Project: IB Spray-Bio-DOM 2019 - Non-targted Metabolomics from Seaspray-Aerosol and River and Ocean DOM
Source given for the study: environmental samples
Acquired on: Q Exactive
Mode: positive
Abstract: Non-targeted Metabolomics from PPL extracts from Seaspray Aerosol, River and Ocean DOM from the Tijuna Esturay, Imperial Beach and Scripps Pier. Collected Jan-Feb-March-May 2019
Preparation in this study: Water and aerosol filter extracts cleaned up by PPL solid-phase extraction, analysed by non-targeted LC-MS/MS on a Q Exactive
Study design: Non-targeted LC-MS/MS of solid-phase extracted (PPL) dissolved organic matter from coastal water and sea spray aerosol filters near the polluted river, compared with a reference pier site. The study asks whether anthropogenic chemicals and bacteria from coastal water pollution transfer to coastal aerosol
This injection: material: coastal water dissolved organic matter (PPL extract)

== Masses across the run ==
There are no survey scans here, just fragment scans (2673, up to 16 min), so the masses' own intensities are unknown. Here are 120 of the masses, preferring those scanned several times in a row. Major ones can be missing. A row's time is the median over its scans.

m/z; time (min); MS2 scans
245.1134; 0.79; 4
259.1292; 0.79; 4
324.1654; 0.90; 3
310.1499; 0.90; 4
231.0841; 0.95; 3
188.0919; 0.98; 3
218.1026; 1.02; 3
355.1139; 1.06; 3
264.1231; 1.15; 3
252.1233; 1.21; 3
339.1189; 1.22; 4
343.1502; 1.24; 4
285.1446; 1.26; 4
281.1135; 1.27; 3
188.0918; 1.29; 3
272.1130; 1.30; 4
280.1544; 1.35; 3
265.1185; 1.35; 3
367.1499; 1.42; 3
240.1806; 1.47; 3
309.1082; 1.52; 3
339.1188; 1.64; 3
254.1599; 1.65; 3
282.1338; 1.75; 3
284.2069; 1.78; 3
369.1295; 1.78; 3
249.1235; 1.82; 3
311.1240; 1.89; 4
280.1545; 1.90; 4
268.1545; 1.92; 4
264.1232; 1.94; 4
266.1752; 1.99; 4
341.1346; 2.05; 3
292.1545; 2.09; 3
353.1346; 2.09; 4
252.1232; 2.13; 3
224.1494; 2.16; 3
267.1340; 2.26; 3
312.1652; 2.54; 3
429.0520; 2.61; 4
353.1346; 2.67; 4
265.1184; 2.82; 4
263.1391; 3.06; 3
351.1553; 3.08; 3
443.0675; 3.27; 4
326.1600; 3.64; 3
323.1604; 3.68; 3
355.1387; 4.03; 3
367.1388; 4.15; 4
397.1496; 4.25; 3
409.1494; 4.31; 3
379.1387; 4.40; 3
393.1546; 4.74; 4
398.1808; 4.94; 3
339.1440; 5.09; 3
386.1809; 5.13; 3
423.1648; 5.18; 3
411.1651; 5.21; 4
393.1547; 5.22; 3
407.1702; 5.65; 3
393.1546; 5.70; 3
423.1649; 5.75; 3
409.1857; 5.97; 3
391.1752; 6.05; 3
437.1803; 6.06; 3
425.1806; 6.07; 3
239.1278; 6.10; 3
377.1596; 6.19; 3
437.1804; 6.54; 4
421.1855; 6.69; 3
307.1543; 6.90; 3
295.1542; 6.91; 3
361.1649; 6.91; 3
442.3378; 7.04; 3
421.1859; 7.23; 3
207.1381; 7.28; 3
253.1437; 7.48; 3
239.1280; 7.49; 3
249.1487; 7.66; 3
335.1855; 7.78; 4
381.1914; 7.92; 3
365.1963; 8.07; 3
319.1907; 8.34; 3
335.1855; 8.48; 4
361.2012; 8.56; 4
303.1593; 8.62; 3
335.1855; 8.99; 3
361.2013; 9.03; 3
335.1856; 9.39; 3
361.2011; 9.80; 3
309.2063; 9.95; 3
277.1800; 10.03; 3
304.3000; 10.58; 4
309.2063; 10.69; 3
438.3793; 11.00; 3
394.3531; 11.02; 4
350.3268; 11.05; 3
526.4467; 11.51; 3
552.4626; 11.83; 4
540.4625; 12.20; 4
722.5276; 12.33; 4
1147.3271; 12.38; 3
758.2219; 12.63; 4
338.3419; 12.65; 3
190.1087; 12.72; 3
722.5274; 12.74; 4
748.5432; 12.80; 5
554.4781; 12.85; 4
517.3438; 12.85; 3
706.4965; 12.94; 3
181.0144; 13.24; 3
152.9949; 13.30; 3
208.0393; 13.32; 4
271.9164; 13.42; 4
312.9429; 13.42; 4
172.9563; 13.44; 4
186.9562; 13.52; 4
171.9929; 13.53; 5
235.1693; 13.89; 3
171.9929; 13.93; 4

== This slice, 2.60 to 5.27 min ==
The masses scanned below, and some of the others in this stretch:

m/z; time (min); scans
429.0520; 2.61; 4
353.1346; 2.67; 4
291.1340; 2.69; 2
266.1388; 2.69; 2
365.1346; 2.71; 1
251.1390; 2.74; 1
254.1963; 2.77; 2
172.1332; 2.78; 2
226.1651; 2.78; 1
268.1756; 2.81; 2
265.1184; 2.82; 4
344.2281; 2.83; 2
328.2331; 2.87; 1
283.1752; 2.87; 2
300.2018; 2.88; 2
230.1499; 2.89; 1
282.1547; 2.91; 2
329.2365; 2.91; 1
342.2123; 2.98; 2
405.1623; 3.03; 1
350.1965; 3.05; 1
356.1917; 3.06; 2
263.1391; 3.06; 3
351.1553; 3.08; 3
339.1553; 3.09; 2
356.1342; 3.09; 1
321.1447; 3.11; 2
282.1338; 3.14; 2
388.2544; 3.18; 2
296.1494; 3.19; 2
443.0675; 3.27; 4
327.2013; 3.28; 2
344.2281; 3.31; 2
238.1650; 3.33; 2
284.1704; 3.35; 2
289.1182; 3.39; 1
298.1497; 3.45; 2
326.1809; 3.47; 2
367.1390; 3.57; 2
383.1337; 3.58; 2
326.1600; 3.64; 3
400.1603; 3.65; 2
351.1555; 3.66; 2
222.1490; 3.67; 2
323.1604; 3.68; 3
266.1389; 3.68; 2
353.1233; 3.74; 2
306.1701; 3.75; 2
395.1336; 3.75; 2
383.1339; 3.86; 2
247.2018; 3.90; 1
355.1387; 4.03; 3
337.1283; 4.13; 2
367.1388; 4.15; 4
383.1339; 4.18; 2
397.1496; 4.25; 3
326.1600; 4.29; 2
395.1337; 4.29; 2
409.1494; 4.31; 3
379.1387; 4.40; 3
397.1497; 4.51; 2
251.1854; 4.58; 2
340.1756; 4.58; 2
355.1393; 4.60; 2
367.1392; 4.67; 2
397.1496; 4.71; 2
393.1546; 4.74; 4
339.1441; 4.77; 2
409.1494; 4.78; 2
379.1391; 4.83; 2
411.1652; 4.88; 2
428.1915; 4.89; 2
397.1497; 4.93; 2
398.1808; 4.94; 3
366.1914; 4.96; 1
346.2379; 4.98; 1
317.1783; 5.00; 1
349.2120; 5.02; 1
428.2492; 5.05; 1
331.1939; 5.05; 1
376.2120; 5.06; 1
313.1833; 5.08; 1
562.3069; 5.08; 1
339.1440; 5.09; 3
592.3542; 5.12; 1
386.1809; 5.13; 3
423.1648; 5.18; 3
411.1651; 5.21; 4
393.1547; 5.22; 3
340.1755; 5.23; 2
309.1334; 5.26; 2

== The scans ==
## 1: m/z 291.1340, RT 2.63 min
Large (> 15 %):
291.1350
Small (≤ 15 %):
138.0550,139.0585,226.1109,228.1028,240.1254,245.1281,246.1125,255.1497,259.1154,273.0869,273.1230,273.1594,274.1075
Best ion formula, uncertain: C15H19N2O4+. Confidence 0.79.
Peak formulas, by exact mass:
  291.1350 C15H19N2O4+ (precursor)
  274.1075 C15H16NO4+ (loss of NH3)
  273.1230 C15H17N2O3+ (loss of H2O)
  246.1125 C14H16NO3+ (loss of CH3NO)
  245.1281 C14H17N2O2+ (loss of CH2O2)
  228.1028 C14H14NO2+ (loss of CH5NO2)
  226.1109 C14H14N2O+•
  138.0550 C7H8NO2+

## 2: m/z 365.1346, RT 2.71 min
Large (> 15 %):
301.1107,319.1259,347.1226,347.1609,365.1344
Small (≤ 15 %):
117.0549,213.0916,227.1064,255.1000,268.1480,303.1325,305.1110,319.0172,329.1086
By mass alone: 117.0549 C5H9O3+. No confident formula. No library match.

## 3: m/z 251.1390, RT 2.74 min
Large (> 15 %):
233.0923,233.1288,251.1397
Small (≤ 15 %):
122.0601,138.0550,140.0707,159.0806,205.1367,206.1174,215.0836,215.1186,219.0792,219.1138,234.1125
Ion C13H19N2O3+, likely [M+H]+ of C13H18N2O3; structure open. Confidence 0.76.
Peak formulas, by exact mass:
  251.1397 C13H19N2O3+ (precursor)
  234.1125 C13H16NO3+ (loss of NH3)
  233.1288 C13H17N2O2+ (loss of H2O)
  219.1138 C12H15N2O2+ (loss of CH4O)
  215.1186 C13H15N2O+ (loss of 2 H2O)
  206.1174 C12H16NO2+ (loss of CH3NO)
  159.0806 C11H11O+ (loss of C2H8N2O2)
  140.0707 C7H10NO2+
  138.0550 C7H8NO2+
  122.0601 C7H8NO+

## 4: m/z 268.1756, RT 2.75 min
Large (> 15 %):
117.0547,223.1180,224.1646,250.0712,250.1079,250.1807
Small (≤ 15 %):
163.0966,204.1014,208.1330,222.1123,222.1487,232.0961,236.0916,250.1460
Ion C11H26NO6+, likely [M+NH4]+ of C11H22O6; structure open. This scan alone may not settle the call. Confidence 0.76.
Peak formulas, by exact mass:
  223.1180 C9H19O6+ (loss of C2H7N)
  163.0966 C7H15O4+
  117.0547 C5H9O3+

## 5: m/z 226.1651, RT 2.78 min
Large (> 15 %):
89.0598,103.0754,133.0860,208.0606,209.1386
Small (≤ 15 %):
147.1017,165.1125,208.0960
Likely COCCOCCOCCOCCO (C9H20O5, [M+NH4]+). Confidence 0.71.
Ranked candidates for C9H20O5 [M+NH4]+:
  COCCOCCOCCOCCO (0.71)
  something else (0.29)
Peak formulas, by exact mass:
  209.1386 C9H21O5+ (loss of NH3)
  165.1125 C7H17O4+ (loss of C2H7NO)
  147.1017 C7H15O3+ (piece *CCOCCOCCOC)
  133.0860 C6H13O3+
  103.0754 C5H11O2+ (piece *CCOCCOC)
  89.0598 C4H9O2+

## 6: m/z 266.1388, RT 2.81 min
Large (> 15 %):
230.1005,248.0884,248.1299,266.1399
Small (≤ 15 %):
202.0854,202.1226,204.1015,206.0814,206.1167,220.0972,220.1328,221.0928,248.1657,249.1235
Probably not a sample metabolite as such: calcium adduct ion, CaC11H25NO2Na+. Confidence 0.70.

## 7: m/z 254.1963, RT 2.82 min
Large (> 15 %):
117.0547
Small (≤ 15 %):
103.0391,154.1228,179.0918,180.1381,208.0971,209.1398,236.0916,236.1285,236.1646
Best ion formula, uncertain: C11H28NO5+. Confidence 0.59.
Peak formulas, by exact mass:
  154.1228 C9H16NO+
  117.0547 C5H9O3+
  103.0391 C4H7O3+

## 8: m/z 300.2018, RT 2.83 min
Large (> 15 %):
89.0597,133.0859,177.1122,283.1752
Likely Hexaethylene glycol, OCCOCCOCCOCCOCCOCCO (C12H26O7, [M+NH4]+). Confidence 0.77.
Ranked candidates for C12H26O7 [M+NH4]+:
  Hexaethylene glycol, OCCOCCOCCOCCOCCOCCO (0.77)
  something else (0.23)
Peak formulas, by exact mass:
  283.1752 C12H27O7+ (loss of NH3)
  133.0859 C6H13O3+ (piece *CCOCCOCCO)
  89.0597 C4H9O2+ (piece *CCOCCO)

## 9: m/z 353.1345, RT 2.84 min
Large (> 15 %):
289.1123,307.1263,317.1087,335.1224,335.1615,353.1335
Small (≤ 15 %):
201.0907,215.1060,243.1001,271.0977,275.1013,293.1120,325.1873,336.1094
Best ion formula, uncertain: C16H21N2O7+. This scan alone may not settle the call.

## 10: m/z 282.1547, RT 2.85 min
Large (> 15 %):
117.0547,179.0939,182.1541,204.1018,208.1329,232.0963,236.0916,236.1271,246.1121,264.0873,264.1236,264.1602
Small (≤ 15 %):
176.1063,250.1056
Composition C11H24NO7+; not identified further. This scan alone may not settle the call.

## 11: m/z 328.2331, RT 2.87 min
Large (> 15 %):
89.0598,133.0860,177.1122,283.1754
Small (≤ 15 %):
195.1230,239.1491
Tentatively CCOCCOCCOCCOCCOCCOCCO (C14H30O7, [M+NH4]+). Confidence 0.63.
Ranked candidates for C14H30O7 [M+NH4]+:
  CCOCCOCCOCCOCCOCCOCCO (0.63)
  something else (0.37)
Peak formulas, by exact mass:
  283.1754 C12H27O7+ (loss of C2H7N)
  239.1491 C10H23O6+ (loss of C4H11NO)
  195.1230 C8H19O5+
  177.1122 C8H17O4+
  133.0860 C6H13O3+
  89.0598 C4H9O2+

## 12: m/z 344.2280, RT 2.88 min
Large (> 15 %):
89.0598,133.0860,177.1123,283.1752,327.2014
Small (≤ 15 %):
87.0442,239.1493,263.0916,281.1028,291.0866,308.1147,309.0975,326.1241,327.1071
Tentatively heptaethylene glycol, OCCOCCOCCOCCOCCOCCOCCO (C14H30O8, [M+NH4]+). Confidence 0.53.
Ranked candidates for C14H30O8 [M+NH4]+:
  heptaethylene glycol, OCCOCCOCCOCCOCCOCCOCCO (0.53)
  something else (0.47)
Peak formulas, by exact mass:
  327.2014 C14H31O8+ (loss of NH3)
  283.1752 C12H27O7+ (loss of C2H7NO)
  239.1493 C10H23O6+
  177.1123 C8H17O4+
  133.0860 C6H13O3+
  89.0598 C4H9O2+
  87.0442 C4H7O2+

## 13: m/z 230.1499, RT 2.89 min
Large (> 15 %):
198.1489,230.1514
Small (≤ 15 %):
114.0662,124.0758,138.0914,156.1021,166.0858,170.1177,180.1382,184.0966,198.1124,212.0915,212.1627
By mass alone: 170.1177 C9H16NO2+, 156.1021 C8H14NO2+, 138.0914 C8H12NO+, 124.0758 C7H10NO+, 114.0662 C4H8N3O+. No confident formula. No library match.

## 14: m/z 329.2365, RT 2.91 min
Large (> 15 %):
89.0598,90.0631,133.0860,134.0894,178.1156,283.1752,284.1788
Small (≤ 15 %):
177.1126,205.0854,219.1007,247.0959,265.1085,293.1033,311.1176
Best ion formula, uncertain: C14H34NO7+. What was isolated is the M+1 isotope of that ion.

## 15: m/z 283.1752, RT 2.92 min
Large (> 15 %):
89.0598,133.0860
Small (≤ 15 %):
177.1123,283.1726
Appears at about the same time as scan 8, and the two masses fit one molecule, C12H26O7, as [M+NH4]+ there and [M+H]+ here. Level 2: Hexaethylene glycol | C12H26O7 | [M+H]+ | OCCOCCOCCOCCOCCOCCO.
Peak formulas, by exact mass:
  283.1726 C12H27O7+ (precursor)
  177.1123 C8H17O4+ (piece *CCOCCOCCOCCO)
  133.0860 C6H13O3+ (piece *CCOCCOCCO)
  89.0598 C4H9O2+ (piece *CCOCCO)

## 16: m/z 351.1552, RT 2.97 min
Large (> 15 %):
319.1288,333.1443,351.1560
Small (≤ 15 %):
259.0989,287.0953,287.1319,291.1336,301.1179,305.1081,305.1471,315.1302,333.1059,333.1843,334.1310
Best ion formula, uncertain: C17H23N2O6+. Confidence 0.85.
Peak formulas, by exact mass:
  351.1560 C17H23N2O6+ (precursor)
  333.1443 C17H21N2O5+ (loss of H2O)
  319.1288 C16H19N2O5+ (loss of CH4O)
  301.1179 C16H17N2O4+
  291.1336 C15H19N2O4+ (loss of C2H4O2)

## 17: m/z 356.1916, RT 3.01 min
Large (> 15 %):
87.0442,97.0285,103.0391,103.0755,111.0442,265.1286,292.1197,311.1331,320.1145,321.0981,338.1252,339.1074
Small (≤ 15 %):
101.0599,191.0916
Ion C14H30NO9+, likely [M+NH4]+ of C14H26O9; structure open. This scan alone may not settle the call. Confidence 0.75.
Ranked candidates for C14H26O9 [M+NH4]+:
  CCOC(=O)COCCOCCOCCOCCOCC(=O)O (0.15)
  something else (0.85)
Peak formulas, by exact mass:
  311.1331 C12H23O9+ (loss of C2H7N)
  265.1286 C11H21O7+ (loss of C3H9NO2)
  191.0916 C8H15O5+
  111.0442 C6H7O2+
  103.0755 C5H11O2+
  103.0391 C4H7O3+
  101.0599 C5H9O2+
  97.0285 C5H5O2+
  87.0442 C4H7O2+

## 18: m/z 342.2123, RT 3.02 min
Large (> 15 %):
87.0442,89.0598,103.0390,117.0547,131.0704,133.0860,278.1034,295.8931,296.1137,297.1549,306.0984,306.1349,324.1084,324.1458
Ion C14H32NO8+, likely [M+NH4]+ of C14H28O8; structure open.

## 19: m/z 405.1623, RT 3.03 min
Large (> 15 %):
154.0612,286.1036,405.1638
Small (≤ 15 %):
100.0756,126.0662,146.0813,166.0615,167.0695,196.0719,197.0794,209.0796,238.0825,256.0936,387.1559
By mass alone: 154.0612 C6H8N3O2+, 146.0813 C6H12NO3+, 126.0662 C5H8N3O+, 100.0756 C5H10NO+. Candidate ion formulas, none certain: C15H25N4O9+, score 0.37. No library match.

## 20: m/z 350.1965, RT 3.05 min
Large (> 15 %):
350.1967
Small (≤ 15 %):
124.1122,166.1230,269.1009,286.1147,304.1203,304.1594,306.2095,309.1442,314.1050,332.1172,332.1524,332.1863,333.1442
Best ion formula, uncertain: C19H28NO5+. This scan alone may not settle the call. Confidence 0.83.
Peak formulas, by exact mass:
  350.1967 C19H28NO5+ (precursor)
  332.1863 C19H26NO4+ (loss of H2O)
  166.1230 C10H16NO+
  124.1122 C8H14N+

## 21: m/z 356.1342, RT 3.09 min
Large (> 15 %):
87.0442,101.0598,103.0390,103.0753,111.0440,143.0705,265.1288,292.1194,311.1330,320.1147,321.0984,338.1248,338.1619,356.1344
Best ion formula, uncertain: C16H22NO8+. Confidence 0.82.
Peak formulas, by exact mass:
  356.1344 C16H22NO8+ (precursor)
  143.0705 C7H11O3+
  111.0440 C6H7O2+
  103.0753 C5H11O2+
  103.0390 C4H7O3+
  101.0598 C5H9O2+
  87.0442 C4H7O2+

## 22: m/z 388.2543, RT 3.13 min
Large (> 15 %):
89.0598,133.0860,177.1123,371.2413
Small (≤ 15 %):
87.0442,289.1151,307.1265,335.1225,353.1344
Likely Octaethylene glycol, OCCOCCOCCOCCOCCOCCOCCOCCO (C16H34O9, [M+NH4]+). Confidence 0.74. Likely class: Organooxygen compounds.
Ranked candidates for C16H34O9 [M+NH4]+:
  Octaethylene glycol, OCCOCCOCCOCCOCCOCCOCCOCCO (0.74)
  something else (0.26)
Peak formulas, by exact mass:
  177.1123 C8H17O4+ (piece *CCOCCOCCOCCO)
  133.0860 C6H13O3+ (piece *CCOCCOCCO)
  89.0598 C4H9O2+ (piece *CCOCCO)
  87.0442 C4H7O2+

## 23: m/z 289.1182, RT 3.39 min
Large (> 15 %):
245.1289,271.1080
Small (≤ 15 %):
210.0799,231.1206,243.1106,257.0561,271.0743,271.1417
Precursor loses H2O to 271.1080, CO2 to 245.1289. Candidate ion formulas, none certain: C15H17N2O4+, score 0.94. If right, neutral C15H16N2O4, [M+H]+. Assuming C15H17N2O4+: fragments: 271.1080 C15H15N2O3+, 245.1289 C14H17N2O2+. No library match.

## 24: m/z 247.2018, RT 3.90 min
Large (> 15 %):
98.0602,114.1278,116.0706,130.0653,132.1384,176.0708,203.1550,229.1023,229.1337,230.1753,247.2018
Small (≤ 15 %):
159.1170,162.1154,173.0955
Ion C12H27N2O3+, likely [M+H]+ of C12H26N2O3; structure open.

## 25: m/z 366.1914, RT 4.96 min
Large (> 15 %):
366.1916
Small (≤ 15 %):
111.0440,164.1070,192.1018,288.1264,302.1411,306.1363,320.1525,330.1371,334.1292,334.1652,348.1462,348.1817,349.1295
Best ion formula, uncertain: C19H28NO6+. This scan alone may not settle the call. Confidence 0.81.
Peak formulas, by exact mass:
  366.1916 C19H28NO6+ (precursor)
  348.1817 C19H26NO5+ (loss of H2O)
  334.1652 C18H24NO5+ (loss of CH4O)
  192.1018 C11H14NO2+
  164.1070 C10H14NO+
  111.0440 C6H7O2+

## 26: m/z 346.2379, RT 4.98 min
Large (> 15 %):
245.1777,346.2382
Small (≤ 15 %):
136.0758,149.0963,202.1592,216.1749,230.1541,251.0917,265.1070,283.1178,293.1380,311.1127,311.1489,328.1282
Best ion formula, uncertain: C21H32NO3+. This scan alone may not settle the call. Confidence 0.74.
Peak formulas, by exact mass:
  346.2382 C21H32NO3+ (precursor)
  245.1777 C16H23NO+•
  230.1541 C15H20NO+
  216.1749 C15H22N+
  202.1592 C14H20N+
  149.0963 C10H13O+
  136.0758 C8H10NO+

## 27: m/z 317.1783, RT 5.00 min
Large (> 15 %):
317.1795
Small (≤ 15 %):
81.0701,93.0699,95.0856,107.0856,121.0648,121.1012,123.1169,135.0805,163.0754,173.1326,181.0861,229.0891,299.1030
By mass alone: 173.1326 C13H17+, 123.1169 C9H15+, 121.1012 C9H13+, 107.0856 C8H11+, 95.0856 C7H11+, 93.0699 C7H9+, 81.0701 C6H9+. Candidate ion formulas, none certain: C16H29O4S+, score 0.37. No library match.

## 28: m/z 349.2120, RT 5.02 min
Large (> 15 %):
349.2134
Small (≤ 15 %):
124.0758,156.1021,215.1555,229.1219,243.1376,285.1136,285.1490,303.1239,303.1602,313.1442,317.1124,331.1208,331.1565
Best ion formula, uncertain: C19H29N2O4+. Confidence 0.50.
Peak formulas, by exact mass:
  349.2134 C19H29N2O4+ (precursor)
  303.1602 C18H23O4+ (loss of CH6N2)
  285.1490 C18H21O3+
  243.1376 C16H19O2+
  229.1219 C15H17O2+
  215.1555 C14H19N2+
  156.1021 C8H14NO2+
  124.0758 C7H10NO+

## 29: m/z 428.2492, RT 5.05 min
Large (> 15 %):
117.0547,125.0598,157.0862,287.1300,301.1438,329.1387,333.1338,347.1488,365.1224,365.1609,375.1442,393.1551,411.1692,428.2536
By mass alone: 157.0862 C8H13O3+, 125.0598 C7H9O2+, 117.0547 C5H9O3+. No confident formula. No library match.

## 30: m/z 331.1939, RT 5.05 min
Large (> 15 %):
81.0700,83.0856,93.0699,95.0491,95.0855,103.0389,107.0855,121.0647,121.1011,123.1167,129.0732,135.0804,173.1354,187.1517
By mass alone: 123.1167 C9H15+, 121.1011 C9H13+, 121.0647 C8H9O+, 107.0855 C8H11+, 103.0389 C4H7O3+, 95.0855 C7H11+, 95.0491 C6H7O+, 93.0699 C7H9+, 83.0856 C6H11+, 81.0700 C6H9+. No confident formula. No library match.

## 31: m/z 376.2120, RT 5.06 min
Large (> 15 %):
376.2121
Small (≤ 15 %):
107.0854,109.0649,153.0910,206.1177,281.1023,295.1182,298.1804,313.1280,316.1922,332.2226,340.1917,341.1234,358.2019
Ion C21H30NO5+, likely [M+H]+ of C21H29NO5; structure open. Confidence 0.74.
Peak formulas, by exact mass:
  376.2121 C21H30NO5+ (precursor)
  358.2019 C21H28NO4+ (loss of H2O)
  340.1917 C21H26NO3+ (loss of 2 H2O)
  332.2226 C20H30NO3+ (loss of CO2)
  298.1804 C19H24NO2+ (loss of C2H6O3)
  206.1177 C12H16NO2+
  153.0910 C9H13O2+
  109.0649 C7H9O+
  107.0854 C8H11+

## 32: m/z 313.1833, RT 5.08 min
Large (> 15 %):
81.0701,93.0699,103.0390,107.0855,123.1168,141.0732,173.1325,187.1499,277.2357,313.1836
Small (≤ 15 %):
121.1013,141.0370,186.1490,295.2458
Candidate ion formulas, none certain: C17H29O3S+, score 0.67. Assuming C17H29O3S+: assigned product ions: 173.1325 C13H17+, 141.0732 C8H13S+, 141.0370 C7H9OS+, 123.1168 C9H15+, 121.1013 C9H13+, 107.0855 C8H11+, 103.0390 C4H7O3+, 93.0699 C7H9+, 81.0701 C6H9+. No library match.

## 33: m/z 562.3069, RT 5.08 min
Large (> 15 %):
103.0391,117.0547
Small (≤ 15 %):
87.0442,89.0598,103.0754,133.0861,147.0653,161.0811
Tentatively COC(=O)COCCOCCOCCOCCOCCOCCOCCOCCOCCOCC(=O)O (C23H44O14, [M+NH4]+). Confidence 0.63.
Ranked candidates for C23H44O14 [M+NH4]+:
  COC(=O)COCCOCCOCCOCCOCCOCCOCCOCCOCCOCC(=O)O (0.63)
  something else (0.37)
Peak formulas, by exact mass:
  161.0811 C7H13O4+
  147.0653 C6H11O4+
  133.0861 C6H13O3+
  117.0547 C5H9O3+
  103.0754 C5H11O2+
  103.0391 C4H7O3+
  89.0598 C4H9O2+
  87.0442 C4H7O2+

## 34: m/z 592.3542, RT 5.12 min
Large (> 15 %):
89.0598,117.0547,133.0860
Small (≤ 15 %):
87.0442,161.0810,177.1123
Likely COC(=O)COCCOCCOCCOCCOCCOCCOCCOCCOCCOCCOCCO (C25H50O14, [M+NH4]+). Confidence 0.74. Likely class: Carboxylic acids and derivatives.
Ranked candidates for C25H50O14 [M+NH4]+:
  COC(=O)COCCOCCOCCOCCOCCOCCOCCOCCOCCOCCOCCO (0.74)
  something else (0.26)
Peak formulas, by exact mass:
  177.1123 C8H17O4+ (piece *CCOCCOCCOCCO)
  161.0810 C7H13O4+
  133.0860 C6H13O3+ (piece *CCOCCOCCO)
  117.0547 C5H9O3+
  89.0598 C4H9O2+ (piece *CCOCCO)
  87.0442 C4H7O2+

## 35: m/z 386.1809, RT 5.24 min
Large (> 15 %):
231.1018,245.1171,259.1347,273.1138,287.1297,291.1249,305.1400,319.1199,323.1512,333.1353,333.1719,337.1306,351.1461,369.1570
Composition C18H28NO8+; not identified further. This scan alone may not settle the call.

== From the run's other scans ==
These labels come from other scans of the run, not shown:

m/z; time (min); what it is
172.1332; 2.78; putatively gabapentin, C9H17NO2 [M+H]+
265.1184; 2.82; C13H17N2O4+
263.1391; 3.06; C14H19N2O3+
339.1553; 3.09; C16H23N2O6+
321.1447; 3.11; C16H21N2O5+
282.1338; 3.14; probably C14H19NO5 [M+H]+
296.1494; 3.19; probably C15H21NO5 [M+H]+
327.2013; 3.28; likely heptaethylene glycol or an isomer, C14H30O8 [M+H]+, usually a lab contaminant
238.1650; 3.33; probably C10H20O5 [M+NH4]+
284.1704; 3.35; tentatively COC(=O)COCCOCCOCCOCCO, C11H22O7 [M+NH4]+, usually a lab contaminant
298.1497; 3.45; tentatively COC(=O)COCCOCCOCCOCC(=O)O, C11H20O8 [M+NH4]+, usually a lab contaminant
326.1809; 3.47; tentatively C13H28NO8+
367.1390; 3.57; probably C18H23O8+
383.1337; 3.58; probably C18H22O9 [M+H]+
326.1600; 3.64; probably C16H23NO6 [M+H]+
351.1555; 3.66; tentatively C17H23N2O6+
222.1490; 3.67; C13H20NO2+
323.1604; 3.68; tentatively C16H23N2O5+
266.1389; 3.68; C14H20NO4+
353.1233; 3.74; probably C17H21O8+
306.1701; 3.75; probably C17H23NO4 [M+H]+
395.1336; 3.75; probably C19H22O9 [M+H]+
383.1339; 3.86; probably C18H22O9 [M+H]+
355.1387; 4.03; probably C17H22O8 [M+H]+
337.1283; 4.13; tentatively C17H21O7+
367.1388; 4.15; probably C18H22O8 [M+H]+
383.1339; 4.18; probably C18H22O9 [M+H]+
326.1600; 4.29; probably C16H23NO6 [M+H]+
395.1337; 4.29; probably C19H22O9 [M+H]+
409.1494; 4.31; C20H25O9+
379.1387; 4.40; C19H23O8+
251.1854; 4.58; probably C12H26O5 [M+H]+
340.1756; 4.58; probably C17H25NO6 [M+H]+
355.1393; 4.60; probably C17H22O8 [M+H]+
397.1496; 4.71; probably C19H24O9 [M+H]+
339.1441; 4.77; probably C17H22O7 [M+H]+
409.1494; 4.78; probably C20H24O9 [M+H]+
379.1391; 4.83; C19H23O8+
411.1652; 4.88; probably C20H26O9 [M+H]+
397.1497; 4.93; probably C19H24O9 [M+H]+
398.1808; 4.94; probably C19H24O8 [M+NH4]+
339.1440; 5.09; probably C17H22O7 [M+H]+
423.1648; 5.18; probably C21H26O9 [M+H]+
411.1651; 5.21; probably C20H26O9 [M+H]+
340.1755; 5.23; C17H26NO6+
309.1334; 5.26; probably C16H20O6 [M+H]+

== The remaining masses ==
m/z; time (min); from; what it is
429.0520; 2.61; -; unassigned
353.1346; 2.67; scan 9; tentatively C16H21N2O7+
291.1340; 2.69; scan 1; tentatively C15H19N2O4+
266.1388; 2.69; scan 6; probably a calcium adduct ion
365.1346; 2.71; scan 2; unassigned
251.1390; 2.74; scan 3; probably C13H18N2O3 [M+H]+
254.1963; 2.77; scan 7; tentatively C11H28NO5+
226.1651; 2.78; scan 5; likely COCCOCCOCCOCCO, C9H20O5 [M+NH4]+, usually a lab contaminant
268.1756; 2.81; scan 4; probably C11H22O6 [M+NH4]+
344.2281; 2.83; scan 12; tentatively heptaethylene glycol, C14H30O8 [M+NH4]+, usually a lab contaminant
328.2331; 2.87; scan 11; tentatively CCOCCOCCOCCOCCOCCOCCO, C14H30O7 [M+NH4]+, usually a lab contaminant
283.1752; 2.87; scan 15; putatively Hexaethylene glycol, C12H26O7 [M+H]+, usually a lab contaminant
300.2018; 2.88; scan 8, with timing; probably [M+NH4]+ of the molecule that gives 283.1752 (putatively Hexaethylene glycol), usually a lab contaminant
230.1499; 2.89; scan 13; unassigned
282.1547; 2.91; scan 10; probably C11H24NO7+
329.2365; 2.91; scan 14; perhaps an isotope peak of C14H34NO7+
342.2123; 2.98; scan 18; probably C14H28O8 [M+NH4]+
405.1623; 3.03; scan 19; unassigned
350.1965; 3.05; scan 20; tentatively C19H28NO5+
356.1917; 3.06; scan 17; probably C14H26O9 [M+NH4]+
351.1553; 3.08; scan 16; tentatively C17H23N2O6+
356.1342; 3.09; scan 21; tentatively C16H22NO8+
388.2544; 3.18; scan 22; likely Octaethylene glycol, C16H34O9 [M+NH4]+, usually a lab contaminant
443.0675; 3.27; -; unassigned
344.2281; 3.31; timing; probably [M+NH4]+ of the molecule that gives 327.2013 (likely heptaethylene glycol or an isomer), usually a lab contaminant
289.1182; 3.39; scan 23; unassigned
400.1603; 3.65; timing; probably [M+NH4]+ of the molecule that gives 383.1337 (C18H22O9)
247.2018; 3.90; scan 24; probably C12H26N2O3 [M+H]+
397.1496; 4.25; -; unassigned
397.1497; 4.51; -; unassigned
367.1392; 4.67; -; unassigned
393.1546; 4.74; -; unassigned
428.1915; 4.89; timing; probably [M+NH4]+ of the molecule that gives 411.1652 (C20H26O9)
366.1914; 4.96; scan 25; tentatively C19H28NO6+
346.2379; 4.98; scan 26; tentatively C21H32NO3+
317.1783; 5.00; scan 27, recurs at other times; unassigned (perhaps background, or a peak's tail)
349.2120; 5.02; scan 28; tentatively C19H29N2O4+
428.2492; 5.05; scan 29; unassigned
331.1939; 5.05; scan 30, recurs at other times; unassigned (perhaps background, or a peak's tail)
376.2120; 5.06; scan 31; probably C21H29NO5 [M+H]+
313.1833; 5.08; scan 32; unassigned
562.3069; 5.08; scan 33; tentatively COC(=O)COCCOCCOCCOCCOCCOCCOCCOCCOCCOCC(=O)O, C23H44O14 [M+NH4]+, usually a lab contaminant
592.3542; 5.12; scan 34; likely COC(=O)COCCOCCOCCOCCOCCOCCOCCOCCOCCOCCOCCO, C25H50O14 [M+NH4]+, usually a lab contaminant
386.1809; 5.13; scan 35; probably C18H28NO8+
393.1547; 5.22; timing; probably [M+H-H2O]+ of the molecule that gives 411.1651 (C20H26O9)

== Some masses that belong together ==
- At 2.87 min, 2 masses probably come from one molecule, putatively Hexaethylene glycol (C12H26O7), usually a lab contaminant: 283.1752 [M+H]+ and 300.2018 [M+NH4]+.
- At 3.28 min, 2 masses probably come from one molecule, likely heptaethylene glycol or an isomer (C14H30O8), usually a lab contaminant: 327.2013 [M+H]+ and 344.2281 [M+NH4]+.
- At 3.58 min, 2 masses probably come from one molecule, C18H22O9: 383.1337 [M+H]+ and 400.1603 [M+NH4]+.
- At 4.88 min, 2 masses probably come from one molecule, C20H26O9: 411.1652 [M+H]+ and 428.1915 [M+NH4]+.
- At 5.21 min, 2 masses probably come from one molecule, C20H26O9: 411.1651 [M+H]+ and 393.1547 [M+H-H2O]+.